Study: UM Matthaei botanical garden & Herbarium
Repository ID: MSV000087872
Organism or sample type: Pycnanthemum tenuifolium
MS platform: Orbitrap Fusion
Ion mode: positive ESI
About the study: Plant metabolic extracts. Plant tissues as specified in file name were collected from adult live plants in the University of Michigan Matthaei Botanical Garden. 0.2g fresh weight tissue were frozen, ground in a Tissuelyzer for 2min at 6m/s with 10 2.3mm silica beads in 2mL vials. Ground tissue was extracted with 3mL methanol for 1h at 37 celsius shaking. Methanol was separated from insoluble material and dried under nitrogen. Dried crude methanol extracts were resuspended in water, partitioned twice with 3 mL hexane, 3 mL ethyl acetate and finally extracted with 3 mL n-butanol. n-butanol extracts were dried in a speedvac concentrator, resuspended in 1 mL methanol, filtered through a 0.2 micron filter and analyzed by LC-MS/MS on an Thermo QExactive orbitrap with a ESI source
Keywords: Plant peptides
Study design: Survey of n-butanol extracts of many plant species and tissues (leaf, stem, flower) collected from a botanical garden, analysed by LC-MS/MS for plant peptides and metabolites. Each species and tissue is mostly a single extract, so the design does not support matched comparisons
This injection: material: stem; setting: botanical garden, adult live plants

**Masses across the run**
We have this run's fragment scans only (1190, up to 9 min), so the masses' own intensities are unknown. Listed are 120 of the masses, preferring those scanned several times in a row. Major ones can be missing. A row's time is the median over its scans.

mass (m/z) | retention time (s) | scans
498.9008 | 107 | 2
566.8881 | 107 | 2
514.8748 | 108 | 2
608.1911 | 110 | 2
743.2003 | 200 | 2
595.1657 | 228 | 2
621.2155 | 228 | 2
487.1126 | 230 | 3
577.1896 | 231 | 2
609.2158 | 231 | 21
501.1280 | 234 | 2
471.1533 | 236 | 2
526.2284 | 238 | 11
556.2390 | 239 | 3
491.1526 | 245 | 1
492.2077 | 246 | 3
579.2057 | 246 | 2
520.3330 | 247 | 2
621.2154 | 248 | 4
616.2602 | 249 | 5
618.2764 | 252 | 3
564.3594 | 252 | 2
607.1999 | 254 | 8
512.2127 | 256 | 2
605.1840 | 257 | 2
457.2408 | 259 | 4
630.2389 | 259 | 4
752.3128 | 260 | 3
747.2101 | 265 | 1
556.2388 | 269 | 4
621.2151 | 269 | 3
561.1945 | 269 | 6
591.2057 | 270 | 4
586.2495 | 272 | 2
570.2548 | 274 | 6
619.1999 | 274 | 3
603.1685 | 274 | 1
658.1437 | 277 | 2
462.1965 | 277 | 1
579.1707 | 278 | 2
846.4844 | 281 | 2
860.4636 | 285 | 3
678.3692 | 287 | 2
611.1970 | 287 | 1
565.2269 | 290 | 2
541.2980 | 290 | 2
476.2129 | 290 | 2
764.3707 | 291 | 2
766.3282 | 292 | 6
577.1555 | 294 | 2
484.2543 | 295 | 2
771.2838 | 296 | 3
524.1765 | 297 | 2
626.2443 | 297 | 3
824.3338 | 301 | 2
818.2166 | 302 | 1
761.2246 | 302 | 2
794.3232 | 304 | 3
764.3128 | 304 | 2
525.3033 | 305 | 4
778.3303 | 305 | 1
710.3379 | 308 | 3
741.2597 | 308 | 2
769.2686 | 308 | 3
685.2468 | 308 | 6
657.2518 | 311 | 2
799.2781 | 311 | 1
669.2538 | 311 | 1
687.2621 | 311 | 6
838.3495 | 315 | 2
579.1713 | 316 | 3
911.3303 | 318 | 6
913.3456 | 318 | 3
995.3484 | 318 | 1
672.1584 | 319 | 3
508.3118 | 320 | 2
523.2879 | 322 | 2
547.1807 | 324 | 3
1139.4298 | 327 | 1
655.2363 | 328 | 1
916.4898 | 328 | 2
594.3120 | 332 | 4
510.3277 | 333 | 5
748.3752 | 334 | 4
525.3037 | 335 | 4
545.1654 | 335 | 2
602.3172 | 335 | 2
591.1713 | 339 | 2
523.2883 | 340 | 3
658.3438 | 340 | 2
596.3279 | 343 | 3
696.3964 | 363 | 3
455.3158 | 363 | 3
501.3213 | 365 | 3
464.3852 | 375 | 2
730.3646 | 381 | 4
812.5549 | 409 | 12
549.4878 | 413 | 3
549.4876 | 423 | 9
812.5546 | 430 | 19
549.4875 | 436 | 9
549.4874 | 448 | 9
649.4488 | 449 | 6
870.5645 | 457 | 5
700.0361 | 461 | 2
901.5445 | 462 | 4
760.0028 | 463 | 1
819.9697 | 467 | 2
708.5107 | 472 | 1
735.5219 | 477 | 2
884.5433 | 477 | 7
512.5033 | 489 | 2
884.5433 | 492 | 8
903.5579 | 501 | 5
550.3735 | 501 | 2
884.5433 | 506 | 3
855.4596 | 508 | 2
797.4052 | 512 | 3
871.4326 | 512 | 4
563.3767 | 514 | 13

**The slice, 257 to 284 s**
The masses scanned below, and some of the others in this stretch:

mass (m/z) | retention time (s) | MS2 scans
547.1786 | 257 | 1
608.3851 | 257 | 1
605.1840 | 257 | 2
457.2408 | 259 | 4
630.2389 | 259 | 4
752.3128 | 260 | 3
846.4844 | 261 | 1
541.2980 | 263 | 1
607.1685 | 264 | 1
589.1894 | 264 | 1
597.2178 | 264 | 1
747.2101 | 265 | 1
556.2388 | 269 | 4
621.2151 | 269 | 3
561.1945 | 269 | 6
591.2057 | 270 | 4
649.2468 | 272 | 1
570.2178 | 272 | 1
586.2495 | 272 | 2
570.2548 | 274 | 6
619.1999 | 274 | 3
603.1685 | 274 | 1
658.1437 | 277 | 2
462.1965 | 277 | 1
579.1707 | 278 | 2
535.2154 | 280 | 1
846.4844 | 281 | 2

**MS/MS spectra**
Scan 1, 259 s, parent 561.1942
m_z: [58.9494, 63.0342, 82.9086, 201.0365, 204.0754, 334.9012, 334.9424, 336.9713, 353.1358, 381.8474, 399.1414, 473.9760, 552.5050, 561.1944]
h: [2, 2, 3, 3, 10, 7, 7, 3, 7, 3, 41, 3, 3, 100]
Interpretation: The ion is C26H34NaO12+. (p = 0.95).
Possible structures for C26H34O12 [M+Na]+ (probability): Diosbulbinoside F, COC(=O)C1CC(O)CC2C1=C(OC1OC(CO)C(O)C(O)C1O)CC1C(=O)OC(c3ccoc3)CC12C 0.16 | something else 0.84
Peak assignments: 561.1944 precursor | 399.1414 C20H24NaO7+ | 353.1358 C19H22NaO5+ | 204.0754 C10H13NaO3+• | 201.0365 C6H10NaO6+

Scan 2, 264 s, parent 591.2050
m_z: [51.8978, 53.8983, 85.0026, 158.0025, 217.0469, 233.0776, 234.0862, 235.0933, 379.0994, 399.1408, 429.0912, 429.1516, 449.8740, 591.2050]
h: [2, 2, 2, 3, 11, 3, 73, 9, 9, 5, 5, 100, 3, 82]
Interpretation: Likely formula C27H36O13 ([M+Na]+, ion C27H36NaO13+). (p = 0.99).
Possible structures for C27H36O13 [M+Na]+ (probability): COc1cc(C(=O)C(CO)Oc2c(OC)cc(CCCO)cc2OC)ccc1OC1OC(CO)C(O)C(O)C1O (in silico) 0.19 | something else 0.81
Peak assignments: 591.2050 precursor | 429.1516 C21H26NaO8+ | 399.1408 C20H24NaO7+ | 379.0994 C16H20NaO9+ | 235.0933 C11H16NaO4+ | 234.0862 C11H15NaO4+• | 217.0469 C10H10NaO4+

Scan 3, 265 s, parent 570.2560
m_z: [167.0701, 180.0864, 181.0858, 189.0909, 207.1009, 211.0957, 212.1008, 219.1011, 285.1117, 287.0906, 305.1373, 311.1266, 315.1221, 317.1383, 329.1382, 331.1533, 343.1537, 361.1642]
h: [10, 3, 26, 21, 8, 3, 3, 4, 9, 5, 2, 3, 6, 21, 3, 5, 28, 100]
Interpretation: Tentatively COc1cc(C2Oc3c(OC)cc(CCCO)cc3C2COC2OC(CO)C(O)C(O)C2O)cc(OC)c1O or a related isomer (C27H36O12, [M+NH4]+). (p = 0.52).
Peak assignments: 361.1642 C20H25O6+ | 343.1537 C20H23O5+ | 331.1533 C19H23O5+ | 317.1383 C18H21O5+ | 315.1221 C18H19O5+ | 287.0906 C16H15O5+ | 285.1117 C17H17O4+ | 207.1009 C12H15O3+ | 189.0909 C12H13O2+ | 181.0858 C10H13O3+ | 167.0701 C9H11O3+

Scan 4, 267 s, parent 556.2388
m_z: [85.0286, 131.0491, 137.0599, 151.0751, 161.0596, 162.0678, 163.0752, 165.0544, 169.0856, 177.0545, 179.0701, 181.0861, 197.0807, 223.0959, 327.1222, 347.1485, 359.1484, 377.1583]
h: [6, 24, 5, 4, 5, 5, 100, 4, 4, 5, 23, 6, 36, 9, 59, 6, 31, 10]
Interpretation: Likely formula C26H34O12 ([M+NH4]+, ion C26H38NO12+). (p = 0.99).
Peak assignments: 377.1583 C20H25O7+ | 359.1484 C20H23O6+ | 347.1485 C19H23O6+ | 223.0959 C12H15O4+ | 197.0807 C10H13O4+ | 181.0861 C10H13O3+ | 179.0701 C10H11O3+ | 177.0545 C10H9O3+ | 169.0856 C9H13O3+ | 163.0752 C10H11O2+ | 161.0596 C10H9O2+ | 137.0599 C8H9O2+ | 131.0491 C9H7O+ | 85.0286 C4H5O2+

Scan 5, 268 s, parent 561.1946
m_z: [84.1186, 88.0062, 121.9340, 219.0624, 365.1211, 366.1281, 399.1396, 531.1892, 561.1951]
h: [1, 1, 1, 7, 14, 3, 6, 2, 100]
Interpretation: Elutes with scan 4, and together they fit one molecule, C26H34O12, as [M+NH4]+ there and [M+Na]+ here. The ion is then C26H34NaO12+.
Peak assignments: 561.1951 precursor | 366.1281 C16H23NaO8+• | 365.1211 C16H22NaO8+ | 219.0624 C10H12NaO4+

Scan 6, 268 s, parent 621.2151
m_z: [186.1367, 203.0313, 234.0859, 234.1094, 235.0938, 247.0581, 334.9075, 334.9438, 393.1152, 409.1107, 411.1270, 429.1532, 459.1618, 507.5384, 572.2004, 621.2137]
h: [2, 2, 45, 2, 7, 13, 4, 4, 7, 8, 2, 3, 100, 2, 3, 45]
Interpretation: Likely formula C28H38O14 ([M+Na]+, ion C28H38NaO14+). (p = 0.99).
Possible structures for C28H38O14 [M+Na]+ (probability): COc1cc(CCCO)cc(OC)c1OC(CO)C(=O)c1cc(OC)c(OC2OC(CO)C(O)C(O)C2O)c(OC)c1 (in silico) 0.13 | something else 0.87
Peak assignments: 621.2137 precursor | 459.1618 C22H28NaO9+ | 409.1107 C17H22NaO10+ | 393.1152 C17H22NaO9+ | 247.0581 C11H12NaO5+ | 235.0938 C11H16NaO4+ | 234.0859 C11H15NaO4+•

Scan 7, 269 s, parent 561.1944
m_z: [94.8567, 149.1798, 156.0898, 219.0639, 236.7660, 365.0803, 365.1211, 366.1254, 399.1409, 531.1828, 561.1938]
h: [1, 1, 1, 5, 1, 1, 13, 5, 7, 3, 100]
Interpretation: Elutes with scan 4, and together they fit one molecule, C26H34O12, as [M+NH4]+ there and [M+Na]+ here. So this ion is probably C26H34NaO12+.
Peak assignments: 561.1938 precursor | 531.1828 C25H32NaO11+ (loss of CH2O) | 399.1409 C20H24NaO7+ | 365.1211 C16H22NaO8+ | 219.0639 C10H12NaO4+

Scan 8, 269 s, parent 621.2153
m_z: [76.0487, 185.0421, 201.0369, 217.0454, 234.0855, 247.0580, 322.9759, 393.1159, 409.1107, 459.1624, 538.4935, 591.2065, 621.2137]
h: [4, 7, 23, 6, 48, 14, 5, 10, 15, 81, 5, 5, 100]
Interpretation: Likely formula C28H38O14 ([M+Na]+, ion C28H38NaO14+). (p = 0.97).
Possible structures for C28H38O14 [M+Na]+ (probability): COc1cc(CCCO)cc(OC)c1OC(CO)C(=O)c1cc(OC)c(OC2OC(CO)C(O)C(O)C2O)c(OC)c1 (in silico) 0.13 | something else 0.87
Peak assignments: 621.2137 precursor | 591.2065 C27H36NaO13+ (loss of CH2O) | 459.1624 C22H28NaO9+ | 409.1107 C17H22NaO10+ | 393.1159 C17H22NaO9+ | 247.0580 C11H12NaO5+ | 234.0855 C11H15NaO4+• | 201.0369 C6H10NaO6+ | 185.0421 C6H10NaO5+

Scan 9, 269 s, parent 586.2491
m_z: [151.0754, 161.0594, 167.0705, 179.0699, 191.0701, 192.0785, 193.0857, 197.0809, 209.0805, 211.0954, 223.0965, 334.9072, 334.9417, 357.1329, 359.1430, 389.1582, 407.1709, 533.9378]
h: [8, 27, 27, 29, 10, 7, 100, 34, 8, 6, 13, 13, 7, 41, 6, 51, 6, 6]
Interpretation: Comes out with scan 2, and together they fit one molecule, C27H36O13, as [M+Na]+ there and [M+NH4]+ here. That would make the ion C27H40NO13+.
Peak assignments: 407.1709 C21H27O8+ | 389.1582 C21H25O7+ | 223.0965 C12H15O4+ | 209.0805 C11H13O4+ | 197.0809 C10H13O4+ | 193.0857 C11H13O3+ | 191.0701 C11H11O3+ | 179.0699 C10H11O3+ | 167.0705 C9H11O3+ | 161.0594 C10H9O2+ | 151.0754 C9H11O2+

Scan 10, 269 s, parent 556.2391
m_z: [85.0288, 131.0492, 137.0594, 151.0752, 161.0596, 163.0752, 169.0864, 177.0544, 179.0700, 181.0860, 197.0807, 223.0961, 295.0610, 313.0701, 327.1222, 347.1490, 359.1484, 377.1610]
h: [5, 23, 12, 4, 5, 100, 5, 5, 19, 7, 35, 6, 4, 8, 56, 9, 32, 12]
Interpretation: Likely formula C26H34O12 ([M+NH4]+, ion C26H38NO12+). (p = 0.98). Likely class: Lignan glycosides.
Peak assignments: 377.1610 C20H25O7+ | 359.1484 C20H23O6+ | 347.1490 C19H23O6+ | 295.0610 C17H11O5+ | 223.0961 C12H15O4+ | 197.0807 C10H13O4+ | 181.0860 C10H13O3+ | 179.0700 C10H11O3+ | 177.0544 C10H9O3+ | 169.0864 C9H13O3+ | 163.0752 C10H11O2+ | 161.0596 C10H9O2+ | 151.0752 C9H11O2+ | 137.0594 C8H9O2+ | 131.0492 C9H7O+ | 85.0288 C4H5O2+

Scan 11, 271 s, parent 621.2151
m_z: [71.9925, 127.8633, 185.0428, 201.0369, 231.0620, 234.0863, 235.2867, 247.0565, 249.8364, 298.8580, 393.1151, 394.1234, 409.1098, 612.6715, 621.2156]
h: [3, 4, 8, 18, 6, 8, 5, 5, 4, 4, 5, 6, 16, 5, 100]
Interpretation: Ion formula probably C28H38NaO14+. (p = 0.84).
Peak assignments: 621.2156 precursor | 409.1098 C17H22NaO10+ | 394.1234 C17H23NaO9+• | 393.1151 C17H22NaO9+ | 234.0863 C11H15NaO4+• | 231.0620 C11H12NaO4+ | 201.0369 C6H10NaO6+ | 185.0428 C6H10NaO5+

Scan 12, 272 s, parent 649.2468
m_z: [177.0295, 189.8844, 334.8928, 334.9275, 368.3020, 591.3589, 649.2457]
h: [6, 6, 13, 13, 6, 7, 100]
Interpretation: The ion is C32H41O14+. A better scan would help confirm this.

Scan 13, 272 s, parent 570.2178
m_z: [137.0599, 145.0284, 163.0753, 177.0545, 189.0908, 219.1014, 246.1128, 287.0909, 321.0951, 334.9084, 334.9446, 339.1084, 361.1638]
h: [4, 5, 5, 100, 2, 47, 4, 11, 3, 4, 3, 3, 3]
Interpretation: Likely formula C26H32O13 ([M+NH4]+, ion C26H36NO13+). (p = 0.97).
Possible structures for C26H32O13 [M+NH4]+ (probability): COc1cc(C=CC(=O)OCC2OC(OCC(O)C(O)c3ccc(O)c(OC)c3)C(O)C(O)C2O)ccc1O (in silico) 0.06 | COc1cc(C=CC(=O)OCC2OC(OC3OC=C(C(=O)O)C4CC(O)C(C)C34)C(O)C(O)C2O)ccc1O 0.05 | COc1cc(C=CC(=O)OCC2OC(Oc3ccc(C(O)C(O)CO)cc3OC)C(O)C(O)C2O)ccc1O (in silico) 0.04 | something else 0.85
Peak assignments: 287.0909 C16H15O5+ | 219.1014 C13H15O3+ | 177.0545 C10H9O3+ | 163.0753 C10H11O2+ | 145.0284 C9H5O2+

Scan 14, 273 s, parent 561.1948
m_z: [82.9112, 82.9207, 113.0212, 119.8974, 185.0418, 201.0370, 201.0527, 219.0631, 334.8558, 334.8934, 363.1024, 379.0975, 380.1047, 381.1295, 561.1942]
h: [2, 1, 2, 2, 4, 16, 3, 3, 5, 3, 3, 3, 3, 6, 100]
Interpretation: Elutes with scan 4, and the two masses fit one molecule, C26H34O12, as [M+NH4]+ there and [M+Na]+ here. The ion is then C26H34NaO12+.
Peak assignments: 561.1942 precursor | 381.1295 C20H22NaO6+ | 219.0631 C10H12NaO4+ | 201.0527 C10H10NaO3+ | 201.0370 C6H10NaO6+ | 185.0418 C6H10NaO5+ | 113.0212 C3H6NaO3+

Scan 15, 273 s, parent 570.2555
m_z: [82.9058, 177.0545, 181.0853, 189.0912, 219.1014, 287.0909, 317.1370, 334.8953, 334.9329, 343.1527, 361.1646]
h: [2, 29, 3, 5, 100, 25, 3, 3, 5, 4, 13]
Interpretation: Likely formula C27H36O12 ([M+NH4]+, ion C27H40NO12+). (p = 0.93).
Peak assignments: 361.1646 C20H25O6+ | 287.0909 C16H15O5+ | 219.1014 C13H15O3+ | 189.0912 C12H13O2+ | 177.0545 C10H9O3+

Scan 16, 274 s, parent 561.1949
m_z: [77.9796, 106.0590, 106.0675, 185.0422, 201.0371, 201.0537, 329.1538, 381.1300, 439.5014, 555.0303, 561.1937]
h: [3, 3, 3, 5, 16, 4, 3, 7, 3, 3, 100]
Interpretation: Appears at about the same time as scan 4, and together they fit one molecule, C26H34O12, as [M+NH4]+ there and [M+Na]+ here. So this ion is probably C26H34NaO12+.
Peak assignments: 561.1937 precursor | 381.1300 C20H22NaO6+ | 329.1538 C23H21O2+ | 201.0371 C6H10NaO6+ | 185.0422 C6H10NaO5+

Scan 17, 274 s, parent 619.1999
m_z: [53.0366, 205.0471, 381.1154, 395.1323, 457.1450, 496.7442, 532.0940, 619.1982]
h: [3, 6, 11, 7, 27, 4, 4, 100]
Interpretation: Likely formula C28H36O14 ([M+Na]+, ion C28H36NaO14+). (p = 0.97). Likely class: Lignan glycosides.
Possible structures for C28H36O14 [M+Na]+ (probability): COc1cc(C=CC=O)cc(OC)c1OC(CO)C(O)c1cc(OC)c(OC2OC(CO)C(O)C(O)C2O)c(OC)c1 (in silico) 0.11 | something else 0.89
Peak assignments: 619.1982 precursor | 457.1450 C22H26NaO9+ | 381.1154 C16H22NaO9+ | 205.0471 C9H10NaO4+

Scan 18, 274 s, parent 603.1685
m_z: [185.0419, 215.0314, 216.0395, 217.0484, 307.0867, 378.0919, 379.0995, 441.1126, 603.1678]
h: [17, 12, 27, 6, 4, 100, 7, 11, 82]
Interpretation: Ion formula probably C27H32NaO14+. (p = 0.88).
Peak assignments: 603.1678 precursor | 379.0995 C16H20NaO9+ | 378.0919 C16H19NaO9+• | 307.0867 C8H19O12+ | 217.0484 C10H10NaO4+ | 216.0395 C10H9NaO4+• | 215.0314 C10H8NaO4+ | 185.0419 C6H10NaO5+

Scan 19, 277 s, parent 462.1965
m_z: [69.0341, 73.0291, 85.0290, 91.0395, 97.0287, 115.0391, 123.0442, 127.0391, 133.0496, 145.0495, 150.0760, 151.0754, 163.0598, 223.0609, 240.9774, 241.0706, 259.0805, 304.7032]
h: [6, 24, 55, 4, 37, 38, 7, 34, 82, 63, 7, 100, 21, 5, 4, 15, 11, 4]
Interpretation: Tentatively C=CCc1ccc(O)c(OC2OC(COC3OCC(O)C(O)C3O)C(O)C(O)C2O)c1 or a related isomer (C20H28O11, [M+NH4]+). (p = 0.51). Likely class: Organooxygen compounds.
Possible structures for C20H28O11 [M+NH4]+ (probability): Forsythenside L, C=CCc1ccc(OC2OC(COC3OCC(O)C(O)C3O)C(O)C(O)C2O)c(O)c1 0.11 | C=CCc1ccc(O)c(OC2OC(COC3OCC(O)C(O)C3O)C(O)C(O)C2O)c1 0.11 | something else 0.78
Peak assignments: 259.0805 C11H15O7+ | 241.0706 C11H13O6+ | 223.0609 C11H11O5+ | 163.0598 C6H11O5+ | 151.0754 C9H11O2+ | 150.0760 C5H12NO4+ | 145.0495 C6H9O4+ | 133.0496 C5H9O4+ | 127.0391 C6H7O3+ | 123.0442 C7H7O2+ | 115.0391 C5H7O3+ | 97.0287 C5H5O2+ | 85.0290 C4H5O2+ | 73.0291 C3H5O2+ | 69.0341 C4H5O+

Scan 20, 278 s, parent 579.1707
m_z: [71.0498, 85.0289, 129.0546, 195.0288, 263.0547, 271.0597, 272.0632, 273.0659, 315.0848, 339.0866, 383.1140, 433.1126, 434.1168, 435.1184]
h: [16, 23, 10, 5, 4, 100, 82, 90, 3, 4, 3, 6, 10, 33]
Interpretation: Likely formula C27H30O14 ([M+H]+, ion C27H31O14+). (p = 0.99).
Peak assignments: 433.1126 C21H21O10+ | 271.0597 C15H11O5+ | 263.0547 C13H11O6+ | 195.0288 C9H7O5+ | 129.0546 C6H9O3+ | 85.0289 C4H5O2+ | 71.0498 C4H7O+

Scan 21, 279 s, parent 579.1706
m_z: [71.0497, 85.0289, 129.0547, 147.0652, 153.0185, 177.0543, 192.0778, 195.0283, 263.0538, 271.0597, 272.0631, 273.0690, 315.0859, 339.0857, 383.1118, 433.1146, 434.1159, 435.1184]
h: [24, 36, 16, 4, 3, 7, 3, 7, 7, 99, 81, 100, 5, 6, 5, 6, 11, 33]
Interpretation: Likely formula C27H30O14 ([M+H]+, ion C27H31O14+). (p = 0.99).
Peak assignments: 433.1146 C21H21O10+ | 383.1118 C21H19O7+ | 339.0857 C19H15O6+ | 315.0859 C17H15O6+ | 271.0597 C15H11O5+ | 195.0283 C9H7O5+ | 177.0543 C10H9O3+ | 129.0547 C6H9O3+ | 85.0289 C4H5O2+ | 71.0497 C4H7O+

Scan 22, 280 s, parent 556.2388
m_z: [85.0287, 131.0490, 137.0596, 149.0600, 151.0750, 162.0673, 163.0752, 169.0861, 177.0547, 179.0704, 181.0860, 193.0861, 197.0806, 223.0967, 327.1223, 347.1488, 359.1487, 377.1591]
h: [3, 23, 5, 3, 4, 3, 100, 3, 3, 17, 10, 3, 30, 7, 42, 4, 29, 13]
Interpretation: Likely formula C26H34O12 ([M+NH4]+, ion C26H38NO12+). (p = 0.99). Likely class: Lignan glycosides.
Peak assignments: 377.1591 C20H25O7+ | 359.1487 C20H23O6+ | 223.0967 C12H15O4+ | 197.0806 C10H13O4+ | 181.0860 C10H13O3+ | 179.0704 C10H11O3+ | 163.0752 C10H11O2+ | 151.0750 C9H11O2+ | 137.0596 C8H9O2+ | 131.0490 C9H7O+

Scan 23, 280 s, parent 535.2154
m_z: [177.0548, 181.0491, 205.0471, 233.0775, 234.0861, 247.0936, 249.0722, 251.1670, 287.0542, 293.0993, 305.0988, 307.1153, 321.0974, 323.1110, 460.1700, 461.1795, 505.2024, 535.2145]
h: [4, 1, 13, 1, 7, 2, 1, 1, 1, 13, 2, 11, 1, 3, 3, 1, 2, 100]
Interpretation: [M+Na]+ of C25H36O11, probably COc1cc(C(O)C(CO)Oc2c(OC)cc(CCCO)cc2OC)cc(OC)c1OC(CO)CO. (p = 0.71).
Possible structures for C25H36O11 [M+Na]+ (probability): COc1cc(C(O)C(CO)Oc2c(OC)cc(CCCO)cc2OC)cc(OC)c1OC(CO)CO 0.71 | something else 0.29
Peak assignments: 535.2145 precursor | 505.2024 C24H34NaO10+ (loss of CH2O) | 460.1700 C22H29NaO9+• | 323.1110 C14H20NaO7+ | 321.0974 C16H17O7+ | 307.1153 C14H20NaO6+ | 305.0988 C14H18NaO6+ | 293.0993 C13H18NaO6+ | 247.0936 C12H16NaO4+ | 234.0861 C11H15NaO4+• | 233.0775 C11H14NaO4+ | 205.0471 C9H10NaO4+ | 181.0491 C9H9O4+ | 177.0548 C10H9O3+

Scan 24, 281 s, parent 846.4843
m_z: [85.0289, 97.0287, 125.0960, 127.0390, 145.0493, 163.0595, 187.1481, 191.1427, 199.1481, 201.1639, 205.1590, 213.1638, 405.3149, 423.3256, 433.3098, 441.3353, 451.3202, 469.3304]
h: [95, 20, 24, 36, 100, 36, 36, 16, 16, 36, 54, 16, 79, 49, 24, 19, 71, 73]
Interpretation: Likely formula C42H68O16 ([M+NH4]+, ion C42H72NO16+). (p = 0.99).
Peak assignments: 469.3304 C30H45O4+ | 451.3202 C30H43O3+ | 441.3353 C29H45O3+ | 433.3098 C30H41O2+ | 423.3256 C29H43O2+ | 405.3149 C29H41O+ | 213.1638 C16H21+ | 205.1590 C14H21O+ | 201.1639 C15H21+ | 199.1481 C15H19+ | 191.1427 C13H19O+ | 187.1481 C14H19+ | 163.0595 C6H11O5+ | 145.0493 C6H9O4+ | 127.0390 C6H7O3+ | 125.0960 C8H13O+ | 97.0287 C5H5O2+ | 85.0289 C4H5O2+

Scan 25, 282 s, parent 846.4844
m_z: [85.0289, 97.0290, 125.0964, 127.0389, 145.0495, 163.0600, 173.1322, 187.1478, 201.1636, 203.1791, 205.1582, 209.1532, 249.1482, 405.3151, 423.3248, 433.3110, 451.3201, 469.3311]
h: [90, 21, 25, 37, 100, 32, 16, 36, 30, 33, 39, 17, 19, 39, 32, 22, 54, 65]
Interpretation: Likely formula C42H68O16 ([M+NH4]+, ion C42H72NO16+). (p = 0.99). Likely class: Prenol lipids.
Peak assignments: 469.3311 C30H45O4+ | 451.3201 C30H43O3+ | 433.3110 C30H41O2+ | 423.3248 C29H43O2+ | 405.3151 C29H41O+ | 249.1482 C15H21O3+ | 209.1532 C13H21O2+ | 205.1582 C14H21O+ | 203.1791 C15H23+ | 201.1636 C15H21+ | 187.1478 C14H19+ | 173.1322 C13H17+ | 163.0600 C6H11O5+ | 145.0495 C6H9O4+ | 127.0389 C6H7O3+ | 125.0964 C8H13O+ | 97.0290 C5H5O2+ | 85.0289 C4H5O2+

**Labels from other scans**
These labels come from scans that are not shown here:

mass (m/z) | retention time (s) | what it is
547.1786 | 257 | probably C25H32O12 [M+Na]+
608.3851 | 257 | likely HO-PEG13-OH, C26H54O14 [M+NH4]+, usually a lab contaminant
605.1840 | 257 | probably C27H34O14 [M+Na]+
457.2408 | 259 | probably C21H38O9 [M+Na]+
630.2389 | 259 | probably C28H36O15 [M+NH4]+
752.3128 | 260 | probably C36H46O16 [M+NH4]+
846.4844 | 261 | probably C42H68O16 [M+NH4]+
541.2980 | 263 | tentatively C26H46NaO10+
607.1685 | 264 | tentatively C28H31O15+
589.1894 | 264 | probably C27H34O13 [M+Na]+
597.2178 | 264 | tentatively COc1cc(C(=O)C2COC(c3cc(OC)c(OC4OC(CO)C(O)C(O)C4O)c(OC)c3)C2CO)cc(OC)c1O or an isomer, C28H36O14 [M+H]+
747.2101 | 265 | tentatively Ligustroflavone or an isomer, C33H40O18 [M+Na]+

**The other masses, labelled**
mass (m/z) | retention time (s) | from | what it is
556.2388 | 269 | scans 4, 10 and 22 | probably C26H34O12 [M+NH4]+
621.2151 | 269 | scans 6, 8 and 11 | probably C28H38O14 [M+Na]+
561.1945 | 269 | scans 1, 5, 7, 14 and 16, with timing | probably [M+Na]+ of the molecule that gives 556.2388 (C26H34O12)
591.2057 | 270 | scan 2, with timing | probably [M+Na]+ of the molecule that gives 586.2495 (C27H36O13)
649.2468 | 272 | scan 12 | probably C32H41O14+
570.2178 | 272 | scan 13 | probably C26H32O13 [M+NH4]+
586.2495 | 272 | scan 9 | probably C27H36O13 [M+NH4]+
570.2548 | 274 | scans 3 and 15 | tentatively COc1cc(C2Oc3c(OC)cc(CCCO)cc3C2COC2OC(CO)C(O)C(O)C2O)cc(OC)c1O or an isomer, C27H36O12 [M+NH4]+
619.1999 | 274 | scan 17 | probably C28H36O14 [M+Na]+
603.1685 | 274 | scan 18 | tentatively C27H32NaO14+
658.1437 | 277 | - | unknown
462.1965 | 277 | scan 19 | tentatively C=CCc1ccc(O)c(OC2OC(COC3OCC(O)C(O)C3O)C(O)C(O)C2O)c1 or an isomer, C20H28O11 [M+NH4]+
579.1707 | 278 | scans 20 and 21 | probably C27H30O14 [M+H]+
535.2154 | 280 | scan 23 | likely COc1cc(C(O)C(CO)Oc2c(OC)cc(CCCO)cc2OC)cc(OC)c1OC(CO)CO, C25H36O11 [M+Na]+
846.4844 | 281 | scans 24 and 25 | probably C42H68O16 [M+NH4]+

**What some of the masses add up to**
- At 269 s, 2 masses probably come from one molecule, C26H34O12: 556.2388 [M+NH4]+ and 561.1945 [M+Na]+.
- At 272 s, 2 masses probably come from one molecule, C27H36O13: 586.2495 [M+NH4]+ and 591.2057 [M+Na]+.